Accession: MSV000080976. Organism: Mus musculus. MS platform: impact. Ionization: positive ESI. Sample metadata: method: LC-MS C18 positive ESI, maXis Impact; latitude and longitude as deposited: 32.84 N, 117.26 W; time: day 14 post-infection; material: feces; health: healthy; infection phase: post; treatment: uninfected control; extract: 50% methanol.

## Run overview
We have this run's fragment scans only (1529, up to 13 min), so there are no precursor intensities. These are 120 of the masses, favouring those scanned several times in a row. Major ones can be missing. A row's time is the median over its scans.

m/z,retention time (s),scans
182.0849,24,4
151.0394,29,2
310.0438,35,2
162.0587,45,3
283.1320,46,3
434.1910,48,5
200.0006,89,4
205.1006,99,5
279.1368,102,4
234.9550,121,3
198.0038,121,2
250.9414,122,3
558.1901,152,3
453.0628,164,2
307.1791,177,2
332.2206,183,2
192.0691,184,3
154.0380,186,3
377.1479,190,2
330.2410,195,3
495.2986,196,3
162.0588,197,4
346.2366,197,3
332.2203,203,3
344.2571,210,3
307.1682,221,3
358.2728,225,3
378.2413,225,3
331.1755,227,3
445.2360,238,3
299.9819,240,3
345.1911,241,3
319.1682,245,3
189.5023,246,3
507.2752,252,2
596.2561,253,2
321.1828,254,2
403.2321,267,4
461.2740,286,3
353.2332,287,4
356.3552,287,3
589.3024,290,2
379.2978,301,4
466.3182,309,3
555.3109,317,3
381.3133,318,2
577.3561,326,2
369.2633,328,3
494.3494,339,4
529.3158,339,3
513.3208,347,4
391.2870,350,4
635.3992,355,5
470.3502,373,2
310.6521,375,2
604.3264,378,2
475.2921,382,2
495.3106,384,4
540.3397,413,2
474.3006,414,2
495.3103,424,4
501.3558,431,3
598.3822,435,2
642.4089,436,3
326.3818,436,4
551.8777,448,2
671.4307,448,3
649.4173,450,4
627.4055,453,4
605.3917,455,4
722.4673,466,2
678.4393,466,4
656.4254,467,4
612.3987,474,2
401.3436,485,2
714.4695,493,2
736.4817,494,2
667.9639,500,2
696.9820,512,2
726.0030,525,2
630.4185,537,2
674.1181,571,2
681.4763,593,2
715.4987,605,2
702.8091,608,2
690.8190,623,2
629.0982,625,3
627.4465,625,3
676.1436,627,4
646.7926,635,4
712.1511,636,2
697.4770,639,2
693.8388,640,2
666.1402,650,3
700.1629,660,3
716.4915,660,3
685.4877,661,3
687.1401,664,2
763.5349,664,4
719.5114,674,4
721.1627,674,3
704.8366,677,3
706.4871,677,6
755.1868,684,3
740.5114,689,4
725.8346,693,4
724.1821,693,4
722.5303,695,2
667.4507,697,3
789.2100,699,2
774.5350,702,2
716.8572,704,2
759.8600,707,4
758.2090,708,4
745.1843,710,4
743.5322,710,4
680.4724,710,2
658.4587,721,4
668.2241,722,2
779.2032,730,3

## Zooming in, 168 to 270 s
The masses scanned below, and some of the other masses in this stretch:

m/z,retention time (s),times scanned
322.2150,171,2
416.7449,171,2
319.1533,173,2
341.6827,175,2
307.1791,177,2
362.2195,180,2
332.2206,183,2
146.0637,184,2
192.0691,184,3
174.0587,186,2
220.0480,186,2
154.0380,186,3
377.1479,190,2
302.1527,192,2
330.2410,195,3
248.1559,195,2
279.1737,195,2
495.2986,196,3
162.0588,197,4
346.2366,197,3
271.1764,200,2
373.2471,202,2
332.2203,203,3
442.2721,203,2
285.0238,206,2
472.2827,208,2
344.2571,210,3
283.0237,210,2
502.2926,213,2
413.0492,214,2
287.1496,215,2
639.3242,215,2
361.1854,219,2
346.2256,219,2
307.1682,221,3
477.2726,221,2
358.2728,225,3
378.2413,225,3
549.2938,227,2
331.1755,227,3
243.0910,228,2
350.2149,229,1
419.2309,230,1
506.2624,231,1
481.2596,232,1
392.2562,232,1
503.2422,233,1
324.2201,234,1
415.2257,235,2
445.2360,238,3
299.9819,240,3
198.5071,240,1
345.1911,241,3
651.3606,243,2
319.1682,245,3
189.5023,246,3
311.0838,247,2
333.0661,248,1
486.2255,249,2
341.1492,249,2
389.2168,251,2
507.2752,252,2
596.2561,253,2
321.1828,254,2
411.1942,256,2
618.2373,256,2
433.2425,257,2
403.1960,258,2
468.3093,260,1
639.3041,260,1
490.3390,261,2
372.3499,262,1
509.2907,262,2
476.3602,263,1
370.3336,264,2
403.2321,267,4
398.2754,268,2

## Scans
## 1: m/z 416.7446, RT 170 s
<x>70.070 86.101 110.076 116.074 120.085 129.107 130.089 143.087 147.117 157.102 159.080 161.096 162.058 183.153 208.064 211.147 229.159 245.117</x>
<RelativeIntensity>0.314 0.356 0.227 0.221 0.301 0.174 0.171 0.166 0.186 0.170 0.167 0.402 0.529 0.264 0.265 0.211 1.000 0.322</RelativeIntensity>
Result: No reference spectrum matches. No formula scored well.

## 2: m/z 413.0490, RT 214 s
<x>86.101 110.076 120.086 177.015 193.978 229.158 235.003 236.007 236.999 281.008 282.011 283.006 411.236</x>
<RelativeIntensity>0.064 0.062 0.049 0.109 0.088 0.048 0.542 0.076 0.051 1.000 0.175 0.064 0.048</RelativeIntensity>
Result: [M+H]+ of C16H16N2O7S2; a weak lead is O=C(O)C1CSC(c2nc3ccc(OC4OCC(O)C(O)C4O)cc3s2)=N1 or something close to it. Estimated probability 0.54. Likely class: Carboxylic acids and derivatives.
Peak formulas, by exact mass: 193.978: C4H4NO6S+ | 281.008: C11H9N2O3S2+

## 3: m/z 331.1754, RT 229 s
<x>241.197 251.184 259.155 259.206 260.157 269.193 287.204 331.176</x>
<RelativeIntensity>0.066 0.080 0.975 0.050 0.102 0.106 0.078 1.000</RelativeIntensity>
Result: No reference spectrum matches. Formula candidates: C20H27O2S+ 0.28.

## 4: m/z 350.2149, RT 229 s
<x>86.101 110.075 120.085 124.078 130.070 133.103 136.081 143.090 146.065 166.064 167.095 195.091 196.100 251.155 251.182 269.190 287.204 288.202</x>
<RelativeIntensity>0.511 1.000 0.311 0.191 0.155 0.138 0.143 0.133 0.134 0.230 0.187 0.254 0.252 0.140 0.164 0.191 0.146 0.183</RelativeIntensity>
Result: Tentative composition C20H32NO2S+. A better scan would help confirm this. Estimated probability 0.66.
Peak formulas, by exact mass: 120.085: C5H14NS+ | 130.070: C6H12NS+ | 133.103: C10H13+ | 136.081: C5H14NOS+ | 143.090: C8H15S+ | 146.065: C6H12NOS+ | 269.190: C19H25O+

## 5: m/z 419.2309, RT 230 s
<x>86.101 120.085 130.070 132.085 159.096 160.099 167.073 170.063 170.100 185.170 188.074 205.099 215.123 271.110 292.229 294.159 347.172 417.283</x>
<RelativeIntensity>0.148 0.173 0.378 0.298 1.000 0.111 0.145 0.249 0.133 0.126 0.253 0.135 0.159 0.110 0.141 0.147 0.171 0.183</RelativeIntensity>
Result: Likely formula C21H30N4O5 ([M+H]+, ion C21H31N4O5+).

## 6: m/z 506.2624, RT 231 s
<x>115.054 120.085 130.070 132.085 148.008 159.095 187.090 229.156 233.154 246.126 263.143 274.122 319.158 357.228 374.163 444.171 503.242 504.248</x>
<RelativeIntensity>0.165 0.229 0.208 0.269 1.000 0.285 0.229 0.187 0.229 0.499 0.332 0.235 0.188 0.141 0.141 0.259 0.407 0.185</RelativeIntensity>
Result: Tentative composition C24H36N5O7+.

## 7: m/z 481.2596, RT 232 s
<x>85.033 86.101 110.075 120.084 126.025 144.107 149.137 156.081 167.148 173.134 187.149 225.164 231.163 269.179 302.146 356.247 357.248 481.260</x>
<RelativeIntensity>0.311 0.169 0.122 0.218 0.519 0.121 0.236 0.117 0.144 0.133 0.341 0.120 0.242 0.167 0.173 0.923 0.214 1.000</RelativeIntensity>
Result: Likely formula C21H40N2O8S ([M+H]+, ion C21H41N2O8S+). Estimated probability 0.88. Likely class: Fatty Acyls. A better scan would help confirm this.
Peak formulas, by exact mass: 120.084: C5H14NS+ | 156.081: C11H10N+ | 173.134: C13H17+ | 187.149: C14H19+ | 225.164: C17H21+ | 302.146: C14H24NO4S+ | 356.247: C19H34NO5+ | 481.260: precursor
Chance of each structure for C21H40N2O8S [M+H]+: C[N+](C)(C)CC(CC(=O)[O-])OC(=O)CCCCCCCCCCC(=O)NCCS(=O)(=O)O (in silico): 0.18 | none of these: 0.82

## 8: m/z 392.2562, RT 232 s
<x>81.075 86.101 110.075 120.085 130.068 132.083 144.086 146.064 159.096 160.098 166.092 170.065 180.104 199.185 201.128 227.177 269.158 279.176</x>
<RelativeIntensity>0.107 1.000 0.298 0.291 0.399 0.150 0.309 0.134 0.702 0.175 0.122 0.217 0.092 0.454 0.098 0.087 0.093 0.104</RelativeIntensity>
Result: Likely formula C21H33N3O4 ([M+H]+, ion C21H34N3O4+). Some main peaks are unassigned, so the spectrum may be mixed.

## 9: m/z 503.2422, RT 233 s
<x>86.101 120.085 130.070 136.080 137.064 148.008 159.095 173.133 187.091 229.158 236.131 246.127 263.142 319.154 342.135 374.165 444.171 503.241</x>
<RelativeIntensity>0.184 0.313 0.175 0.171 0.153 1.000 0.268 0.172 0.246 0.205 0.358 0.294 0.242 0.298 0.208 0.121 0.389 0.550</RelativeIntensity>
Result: Comes out with scan 7, and the two masses fit one molecule, C21H40N2O8S, as [M+H]+ there and [M+Na]+ here. That would make the ion C21H40N2NaO8S+.
Peak formulas, by exact mass: 120.085: C5H14NS+ | 130.070: C6H12NS+ | 136.080: C5H14NOS+ | 137.064: C5H13O2S+ | 148.008: C4H6NO3S+ | 159.095: C7H15N2S+ | 173.133: C13H17+ | 187.091: C8H15N2OS+ | 342.135: C14H25NNaO5S+ | 444.171: C18H31NNaO8S+ | 503.241: precursor
Chance of each structure for C21H40N2O8S [M+Na]+: C[N+](C)(C)CC(CC(=O)[O-])OC(=O)CCCCCCCCCCC(=O)NCCS(=O)(=O)O (in silico): 0.18 | none of these: 0.82

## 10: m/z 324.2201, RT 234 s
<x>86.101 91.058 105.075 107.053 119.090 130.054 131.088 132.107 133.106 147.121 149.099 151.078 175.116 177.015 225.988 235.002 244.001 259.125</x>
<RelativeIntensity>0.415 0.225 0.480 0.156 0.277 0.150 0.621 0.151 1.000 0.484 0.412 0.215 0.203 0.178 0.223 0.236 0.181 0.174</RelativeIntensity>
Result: Tentative composition C18H30NO4+. A better scan would help confirm this. Some main peaks are unassigned, so the spectrum may be mixed.

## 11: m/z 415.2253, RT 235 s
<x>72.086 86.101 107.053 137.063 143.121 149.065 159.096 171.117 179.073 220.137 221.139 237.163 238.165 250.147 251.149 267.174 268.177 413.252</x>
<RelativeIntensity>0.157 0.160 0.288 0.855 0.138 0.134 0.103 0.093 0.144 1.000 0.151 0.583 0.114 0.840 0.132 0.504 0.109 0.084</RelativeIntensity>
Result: Tentative composition C23H31N2O5+. A better scan would help confirm this. Some main peaks are unassigned, so the spectrum may be mixed.

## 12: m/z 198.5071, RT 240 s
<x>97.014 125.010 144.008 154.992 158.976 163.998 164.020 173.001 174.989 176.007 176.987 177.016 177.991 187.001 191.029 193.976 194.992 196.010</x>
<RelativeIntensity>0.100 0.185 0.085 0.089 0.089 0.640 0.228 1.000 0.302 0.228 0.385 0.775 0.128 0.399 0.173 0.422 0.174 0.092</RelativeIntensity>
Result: Likely inorganic or metal-containing ion. A better scan would help confirm this. Estimated probability 0.74.

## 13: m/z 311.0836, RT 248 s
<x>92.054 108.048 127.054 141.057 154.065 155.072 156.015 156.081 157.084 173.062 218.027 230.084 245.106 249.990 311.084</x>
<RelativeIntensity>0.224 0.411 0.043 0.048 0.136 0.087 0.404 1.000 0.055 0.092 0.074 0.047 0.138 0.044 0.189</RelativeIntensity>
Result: Likely Sulfadimethoxine, COc1cc(NS(=O)(=O)c2ccc(N)cc2)nc(OC)n1 (C12H14N4O4S, [M+H]+). Estimated probability 0.79. Likely class: Benzene and substituted derivatives.
Peak formulas, by exact mass: 92.054: C3H10NS+ | 108.048: C3H10NOS+ | 127.054: C10H7+ | 141.057: C7H9O3+ | 155.072: C8H11O3+ | 156.081: C11H10N+ | 245.106: C12H13N4O2+ | 311.084: precursor
Chance of each structure for C12H14N4O4S [M+H]+: Sulfadimethoxine, COc1cc(NS(=O)(=O)c2ccc(N)cc2)nc(OC)n1: 0.79 | sulphamoprine, COc1cc(OC)nc(NS(=O)(=O)c2ccc(N)cc2)n1: 0.09 | Sulfadoxine, COc1ncnc(NS(=O)(=O)c2ccc(N)cc2)c1OC: 0.05 | none of these: 0.07

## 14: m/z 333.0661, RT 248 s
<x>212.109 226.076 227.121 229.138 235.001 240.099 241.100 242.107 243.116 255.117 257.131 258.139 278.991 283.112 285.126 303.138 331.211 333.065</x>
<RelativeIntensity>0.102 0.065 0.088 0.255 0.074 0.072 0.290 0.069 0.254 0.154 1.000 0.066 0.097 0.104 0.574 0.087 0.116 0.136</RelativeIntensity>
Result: Comes out with scan 13, and together they fit one molecule, C12H14N4O4S, as [M+H]+ there and [M+Na]+ here. So this ion is probably C12H14N4NaO4S+.

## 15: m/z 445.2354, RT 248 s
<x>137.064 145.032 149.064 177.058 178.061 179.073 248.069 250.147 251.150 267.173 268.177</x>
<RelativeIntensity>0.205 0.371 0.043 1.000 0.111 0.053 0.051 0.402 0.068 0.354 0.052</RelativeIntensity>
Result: Likely JBIR-94, COc1cc(CCC(=O)NCCCCNC(=O)CCc2ccc(O)c(OC)c2)ccc1O (C24H32N2O6, [M+H]+). Estimated probability 0.74.
Peak formulas, by exact mass: 250.147: C14H20NO3+ from *CCCCNC(=O)CCc1ccc(O)c(OC)c1
Chance of each structure for C24H32N2O6 [M+H]+: JBIR-94, COc1cc(CCC(=O)NCCCCNC(=O)CCc2ccc(O)c(OC)c2)ccc1O: 0.74 | none of these: 0.26

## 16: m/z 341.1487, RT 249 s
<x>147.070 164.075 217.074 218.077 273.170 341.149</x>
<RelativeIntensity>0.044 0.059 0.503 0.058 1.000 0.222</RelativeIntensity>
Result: Ion formula C17H22N2NaO4+; adduct and structure open. Another ion of the same compound would help confirm this. Some main peaks are unassigned, so the spectrum may be mixed.

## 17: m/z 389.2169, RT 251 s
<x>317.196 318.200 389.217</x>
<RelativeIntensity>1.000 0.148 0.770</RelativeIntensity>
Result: Likely formula C17H34O8 ([M+Na]+, ion C17H34NaO8+). A better scan would help confirm this. Estimated probability 0.76.
Chance of each structure for C17H34O8 [M+Na]+: CCCCOCCOCCOCCOCCOCCOCCC(=O)O: 0.23 | none of these: 0.77

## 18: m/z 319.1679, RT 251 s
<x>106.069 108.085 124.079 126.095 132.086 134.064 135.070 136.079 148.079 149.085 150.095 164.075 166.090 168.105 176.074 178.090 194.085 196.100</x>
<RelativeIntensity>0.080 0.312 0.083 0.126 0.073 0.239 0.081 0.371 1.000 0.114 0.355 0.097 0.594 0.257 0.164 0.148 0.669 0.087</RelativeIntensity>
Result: Ion formula C17H23N2O4+; adduct and structure open. A better scan would help confirm this. Some main peaks are unassigned, so the spectrum may be mixed.

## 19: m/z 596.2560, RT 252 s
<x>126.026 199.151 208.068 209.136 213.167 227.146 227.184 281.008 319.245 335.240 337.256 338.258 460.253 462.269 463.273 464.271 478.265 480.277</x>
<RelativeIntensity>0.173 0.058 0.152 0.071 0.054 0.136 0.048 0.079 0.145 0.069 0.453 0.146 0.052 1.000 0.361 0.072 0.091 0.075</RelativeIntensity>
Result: [M+H]+ of C26H45NO10S2; a weak lead is 3-Sulfocholyltaurine, CC(CCC(=O)NCCS(=O)(=O)O)C1CCC2C3C(O)CC4CC(OS(=O)(=O)O)CCC4(C)C3CC(O)C12C or something close to it. Estimated probability 0.52. Likely class: Steroids and steroid derivatives.
Peak formulas, by exact mass: 199.151: C12H23S+ | 209.136: C13H21S+ | 213.167: C13H25S+ | 227.184: C14H27S+
Chance of each structure for C26H45NO10S2 [M+H]+: 3-Sulfocholyltaurine, CC(CCC(=O)NCCS(=O)(=O)O)C1CCC2C3C(O)CC4CC(OS(=O)(=O)O)CCC4(C)C3CC(O)C12C: 0.40 | CC(CCC(=O)NCCS(=O)(=O)O)C1CCC2C3C(OS(=O)(=O)O)CC4CC(O)CCC4(C)C3CC(O)C12C: 0.13 | CC(CCC(=O)NCCS(=O)(=O)O)C1CCC2C3C(OS(=O)(=O)O)C(O)C4CC(O)CCC4(C)C3CCC12C: 0.06 | none of these: 0.41

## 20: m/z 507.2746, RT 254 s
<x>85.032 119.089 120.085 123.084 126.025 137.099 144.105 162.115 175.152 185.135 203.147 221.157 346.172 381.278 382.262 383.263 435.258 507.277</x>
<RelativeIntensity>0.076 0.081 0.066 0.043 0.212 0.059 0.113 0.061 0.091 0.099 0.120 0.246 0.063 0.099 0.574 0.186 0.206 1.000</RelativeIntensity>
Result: Tentative composition C23H43N2O8S+. Estimated probability 0.51.
Peak formulas, by exact mass: 119.089: C6H15S+ | 120.085: C5H14NS+ | 162.115: C7H16NO3+ | 203.147: C11H23OS+ | 346.172: C16H28NO5S+ | 435.258: C20H39N2O6S+ | 507.277: precursor

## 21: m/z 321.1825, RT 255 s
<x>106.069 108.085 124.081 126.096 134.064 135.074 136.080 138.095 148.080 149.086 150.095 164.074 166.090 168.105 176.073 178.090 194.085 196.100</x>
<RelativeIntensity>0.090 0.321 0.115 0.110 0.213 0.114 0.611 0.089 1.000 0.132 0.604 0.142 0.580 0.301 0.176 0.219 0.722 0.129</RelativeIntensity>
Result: Tentative composition C17H25N2O4+. The call may need more than this one scan. Some main peaks are unassigned, so the spectrum may be mixed.

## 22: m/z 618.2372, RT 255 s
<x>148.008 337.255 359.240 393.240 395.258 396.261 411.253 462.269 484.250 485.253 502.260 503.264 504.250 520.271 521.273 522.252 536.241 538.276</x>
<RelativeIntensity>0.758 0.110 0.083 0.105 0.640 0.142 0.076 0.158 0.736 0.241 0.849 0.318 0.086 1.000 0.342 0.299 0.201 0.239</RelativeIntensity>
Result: Appears at about the same time as scan 19, and together they fit one molecule, C26H45NO10S2, as [M+H]+ there and [M+Na]+ here. The ion is then C26H45NNaO10S2+.
Peak formulas, by exact mass: 148.008: C4H6NO3S+ | 538.276: C24H44NO10S+

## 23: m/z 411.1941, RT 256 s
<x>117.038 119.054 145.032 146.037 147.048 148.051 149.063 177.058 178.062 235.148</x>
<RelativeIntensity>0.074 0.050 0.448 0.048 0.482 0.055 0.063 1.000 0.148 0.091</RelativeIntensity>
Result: Ion formula C23H27N2O5+; adduct and structure open. A better scan would help confirm this.

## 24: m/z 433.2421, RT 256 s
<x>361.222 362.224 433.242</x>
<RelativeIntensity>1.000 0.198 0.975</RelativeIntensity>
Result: Likely formula C19H38O9 ([M+Na]+, ion C19H38NaO9+). Estimated probability 0.71.
Chance of each structure for C19H38O9 [M+Na]+: CCCCOCCOCCOCCOCCOCCOCCOCCC(=O)O: 0.23 | none of these: 0.77

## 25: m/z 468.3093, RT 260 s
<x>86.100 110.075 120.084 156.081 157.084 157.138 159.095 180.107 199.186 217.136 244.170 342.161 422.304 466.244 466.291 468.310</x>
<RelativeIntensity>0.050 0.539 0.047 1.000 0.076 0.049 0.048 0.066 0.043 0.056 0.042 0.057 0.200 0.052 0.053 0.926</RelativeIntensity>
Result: Likely formula C24H41N3O6 ([M+H]+, ion C24H42N3O6+). A better scan would help confirm this. Estimated probability 0.74.
Peak formulas, by exact mass: 156.081: C11H10N+ | 217.136: C13H17N2O+ | 244.170: C16H22NO+ | 422.304: C23H40N3O4+ | 468.310: precursor

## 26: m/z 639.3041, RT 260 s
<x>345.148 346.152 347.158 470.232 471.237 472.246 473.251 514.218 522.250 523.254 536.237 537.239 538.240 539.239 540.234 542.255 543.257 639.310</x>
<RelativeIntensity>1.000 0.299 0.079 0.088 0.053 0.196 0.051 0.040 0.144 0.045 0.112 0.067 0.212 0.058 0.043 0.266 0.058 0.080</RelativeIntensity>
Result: Tentative composition C33H43N4O9+. A better scan would help confirm this. Estimated probability 0.73.
Peak formulas, by exact mass: 472.246: C25H34N3O6+ | 514.218: C26H32N3O8+ | 537.239: C28H33N4O7+ | 538.240: C32H32N3O5+ | 539.239: C29H35N2O8+ | 540.234: C28H34N3O8+ | 542.255: C28H36N3O8+ | 639.310: precursor

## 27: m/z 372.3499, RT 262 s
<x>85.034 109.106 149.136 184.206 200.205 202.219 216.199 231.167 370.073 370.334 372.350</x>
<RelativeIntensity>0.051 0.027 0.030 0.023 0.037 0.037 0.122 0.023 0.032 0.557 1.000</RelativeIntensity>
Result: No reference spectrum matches. Formula candidates: C22H46NO3+ 0.57. The first would be C22H45NO3 as [M+H]+. If C22H46NO3+: fragments: 216.199 C12H26NO2+, 202.219 C12H28NO+, 184.206 C12H26N+.

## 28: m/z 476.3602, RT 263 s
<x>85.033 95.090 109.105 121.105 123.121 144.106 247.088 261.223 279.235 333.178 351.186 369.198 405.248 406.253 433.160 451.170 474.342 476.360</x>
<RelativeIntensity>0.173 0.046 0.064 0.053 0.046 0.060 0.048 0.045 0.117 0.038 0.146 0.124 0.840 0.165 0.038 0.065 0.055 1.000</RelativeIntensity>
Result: Tentative composition C25H50NO7+. Some main peaks are unassigned, so the spectrum may be mixed.

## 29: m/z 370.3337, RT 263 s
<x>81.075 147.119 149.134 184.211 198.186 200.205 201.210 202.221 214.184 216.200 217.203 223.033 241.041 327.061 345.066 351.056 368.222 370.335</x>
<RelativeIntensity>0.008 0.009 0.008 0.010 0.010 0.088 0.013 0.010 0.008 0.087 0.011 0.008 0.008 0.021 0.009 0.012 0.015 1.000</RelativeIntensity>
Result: Ion formula C22H44NO3+; adduct and structure open. A better scan would help confirm this.

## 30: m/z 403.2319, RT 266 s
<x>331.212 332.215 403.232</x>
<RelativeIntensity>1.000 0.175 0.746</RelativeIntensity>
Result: Likely formula C18H36O8 ([M+Na]+, ion C18H36NaO8+). Estimated probability 0.85.

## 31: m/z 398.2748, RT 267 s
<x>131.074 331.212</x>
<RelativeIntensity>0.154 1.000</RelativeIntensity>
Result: Comes out with scan 30, and together they fit one molecule, C18H36O8, as [M+Na]+ there and [M+NH4]+ here. That would make the ion C18H40NO8+.
Peak formulas, by exact mass: 331.212: C17H31O6+

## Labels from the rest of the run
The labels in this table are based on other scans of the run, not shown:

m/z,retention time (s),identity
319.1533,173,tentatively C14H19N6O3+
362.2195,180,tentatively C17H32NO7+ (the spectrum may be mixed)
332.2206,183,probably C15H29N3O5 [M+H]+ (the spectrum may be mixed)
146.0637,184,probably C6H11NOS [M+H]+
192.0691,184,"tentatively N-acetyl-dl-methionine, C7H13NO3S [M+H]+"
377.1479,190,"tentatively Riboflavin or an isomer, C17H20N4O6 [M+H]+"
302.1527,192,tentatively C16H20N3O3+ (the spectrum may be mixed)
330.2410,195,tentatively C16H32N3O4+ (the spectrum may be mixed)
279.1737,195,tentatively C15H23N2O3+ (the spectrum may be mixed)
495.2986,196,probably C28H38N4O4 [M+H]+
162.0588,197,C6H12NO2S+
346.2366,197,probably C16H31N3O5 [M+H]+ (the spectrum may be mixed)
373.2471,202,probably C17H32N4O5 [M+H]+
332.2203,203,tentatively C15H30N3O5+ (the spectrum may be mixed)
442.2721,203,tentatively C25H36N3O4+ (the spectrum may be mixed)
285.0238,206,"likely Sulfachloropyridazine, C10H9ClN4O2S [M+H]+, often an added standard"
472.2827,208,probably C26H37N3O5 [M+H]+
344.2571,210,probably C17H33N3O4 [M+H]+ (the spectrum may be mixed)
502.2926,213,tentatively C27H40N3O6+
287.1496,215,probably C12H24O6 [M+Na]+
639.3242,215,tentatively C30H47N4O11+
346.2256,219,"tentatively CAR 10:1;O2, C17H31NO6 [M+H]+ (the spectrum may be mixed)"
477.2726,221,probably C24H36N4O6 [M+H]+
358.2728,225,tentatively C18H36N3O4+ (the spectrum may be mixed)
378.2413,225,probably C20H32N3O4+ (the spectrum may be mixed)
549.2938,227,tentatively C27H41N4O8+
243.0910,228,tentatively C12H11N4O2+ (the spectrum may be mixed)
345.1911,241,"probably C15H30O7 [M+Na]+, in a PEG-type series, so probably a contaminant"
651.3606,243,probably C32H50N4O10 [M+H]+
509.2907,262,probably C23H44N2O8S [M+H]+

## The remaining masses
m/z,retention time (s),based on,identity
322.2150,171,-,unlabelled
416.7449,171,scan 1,unlabelled
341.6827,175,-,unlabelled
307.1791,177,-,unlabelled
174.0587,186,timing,probably [M+H-H2O]+ of the molecule that gives 192.0691 (tentatively N-acetyl-dl-methionine)
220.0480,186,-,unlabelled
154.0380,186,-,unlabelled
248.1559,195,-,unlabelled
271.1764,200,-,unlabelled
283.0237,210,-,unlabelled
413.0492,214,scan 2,"tentatively O=C(O)C1CSC(c2nc3ccc(OC4OCC(O)C(O)C4O)cc3s2)=N1 or an isomer, C16H16N2O7S2 [M+H]+"
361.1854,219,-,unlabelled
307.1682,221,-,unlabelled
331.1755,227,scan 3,unlabelled
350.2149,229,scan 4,tentatively C20H32NO2S+
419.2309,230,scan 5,probably C21H30N4O5 [M+H]+
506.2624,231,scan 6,tentatively C24H36N5O7+
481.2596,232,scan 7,probably C21H40N2O8S [M+H]+
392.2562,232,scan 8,probably C21H33N3O4 [M+H]+ (the spectrum may be mixed)
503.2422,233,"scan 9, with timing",probably [M+Na]+ of the molecule that gives 481.2596 (C21H40N2O8S)
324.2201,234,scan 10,tentatively C18H30NO4+ (the spectrum may be mixed)
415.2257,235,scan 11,tentatively C23H31N2O5+ (the spectrum may be mixed)
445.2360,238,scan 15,"likely JBIR-94, C24H32N2O6 [M+H]+"
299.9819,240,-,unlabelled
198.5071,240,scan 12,probably an inorganic or metal-containing ion
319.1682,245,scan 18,probably C17H23N2O4+ (the spectrum may be mixed)
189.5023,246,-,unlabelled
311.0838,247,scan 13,"likely Sulfadimethoxine, C12H14N4O4S [M+H]+, often an added standard"
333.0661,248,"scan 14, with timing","probably [M+Na]+ of the molecule that gives 311.0838 (likely Sulfadimethoxine), often an added standard"
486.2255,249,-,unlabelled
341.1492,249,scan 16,probably C17H22N2NaO4+ (the spectrum may be mixed)
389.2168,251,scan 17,"probably C17H34O8 [M+Na]+, in a PEG-type series, so probably a contaminant"
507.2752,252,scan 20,tentatively C23H43N2O8S+
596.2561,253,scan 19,"tentatively 3-Sulfocholyltaurine or an isomer, C26H45NO10S2 [M+H]+"
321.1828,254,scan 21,tentatively C17H25N2O4+ (the spectrum may be mixed)
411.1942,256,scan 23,probably C23H27N2O5+
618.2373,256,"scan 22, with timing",probably [M+Na]+ of the molecule that gives 596.2561 (tentatively 3-Sulfocholyltaurine or an isomer)
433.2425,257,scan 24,"probably C19H38O9 [M+Na]+, in a PEG-type series, so probably a contaminant"
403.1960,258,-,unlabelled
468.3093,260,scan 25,probably C24H41N3O6 [M+H]+
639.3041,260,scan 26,tentatively C33H43N4O9+
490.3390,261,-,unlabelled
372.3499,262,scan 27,unlabelled
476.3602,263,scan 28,tentatively C25H50NO7+ (the spectrum may be mixed)
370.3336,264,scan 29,probably C22H44NO3+
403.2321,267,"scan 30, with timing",probably [M+Na]+ of the molecule that gives 398.2754 (C18H36O8)
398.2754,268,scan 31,probably C18H36O8 [M+NH4]+

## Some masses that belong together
- At 184 s, 2 masses probably come from one molecule, tentatively N-acetyl-dl-methionine (C7H13NO3S): 192.0691 [M+H]+ and 174.0587 [M+H-H2O]+.
- At 232 s, 2 masses probably come from one molecule, C21H40N2O8S: 481.2596 [M+H]+ and 503.2422 [M+Na]+.
- At 247 s, 2 masses probably come from one molecule, likely Sulfadimethoxine (C12H14N4O4S), often an added standard: 311.0838 [M+H]+ and 333.0661 [M+Na]+.
- At 253 s, 2 masses probably come from one molecule, tentatively 3-Sulfocholyltaurine or an isomer (C26H45NO10S2): 596.2561 [M+H]+ and 618.2373 [M+Na]+.
- At 268 s, 2 masses probably come from one molecule, C18H36O8: 398.2754 [M+NH4]+ and 403.2321 [M+Na]+.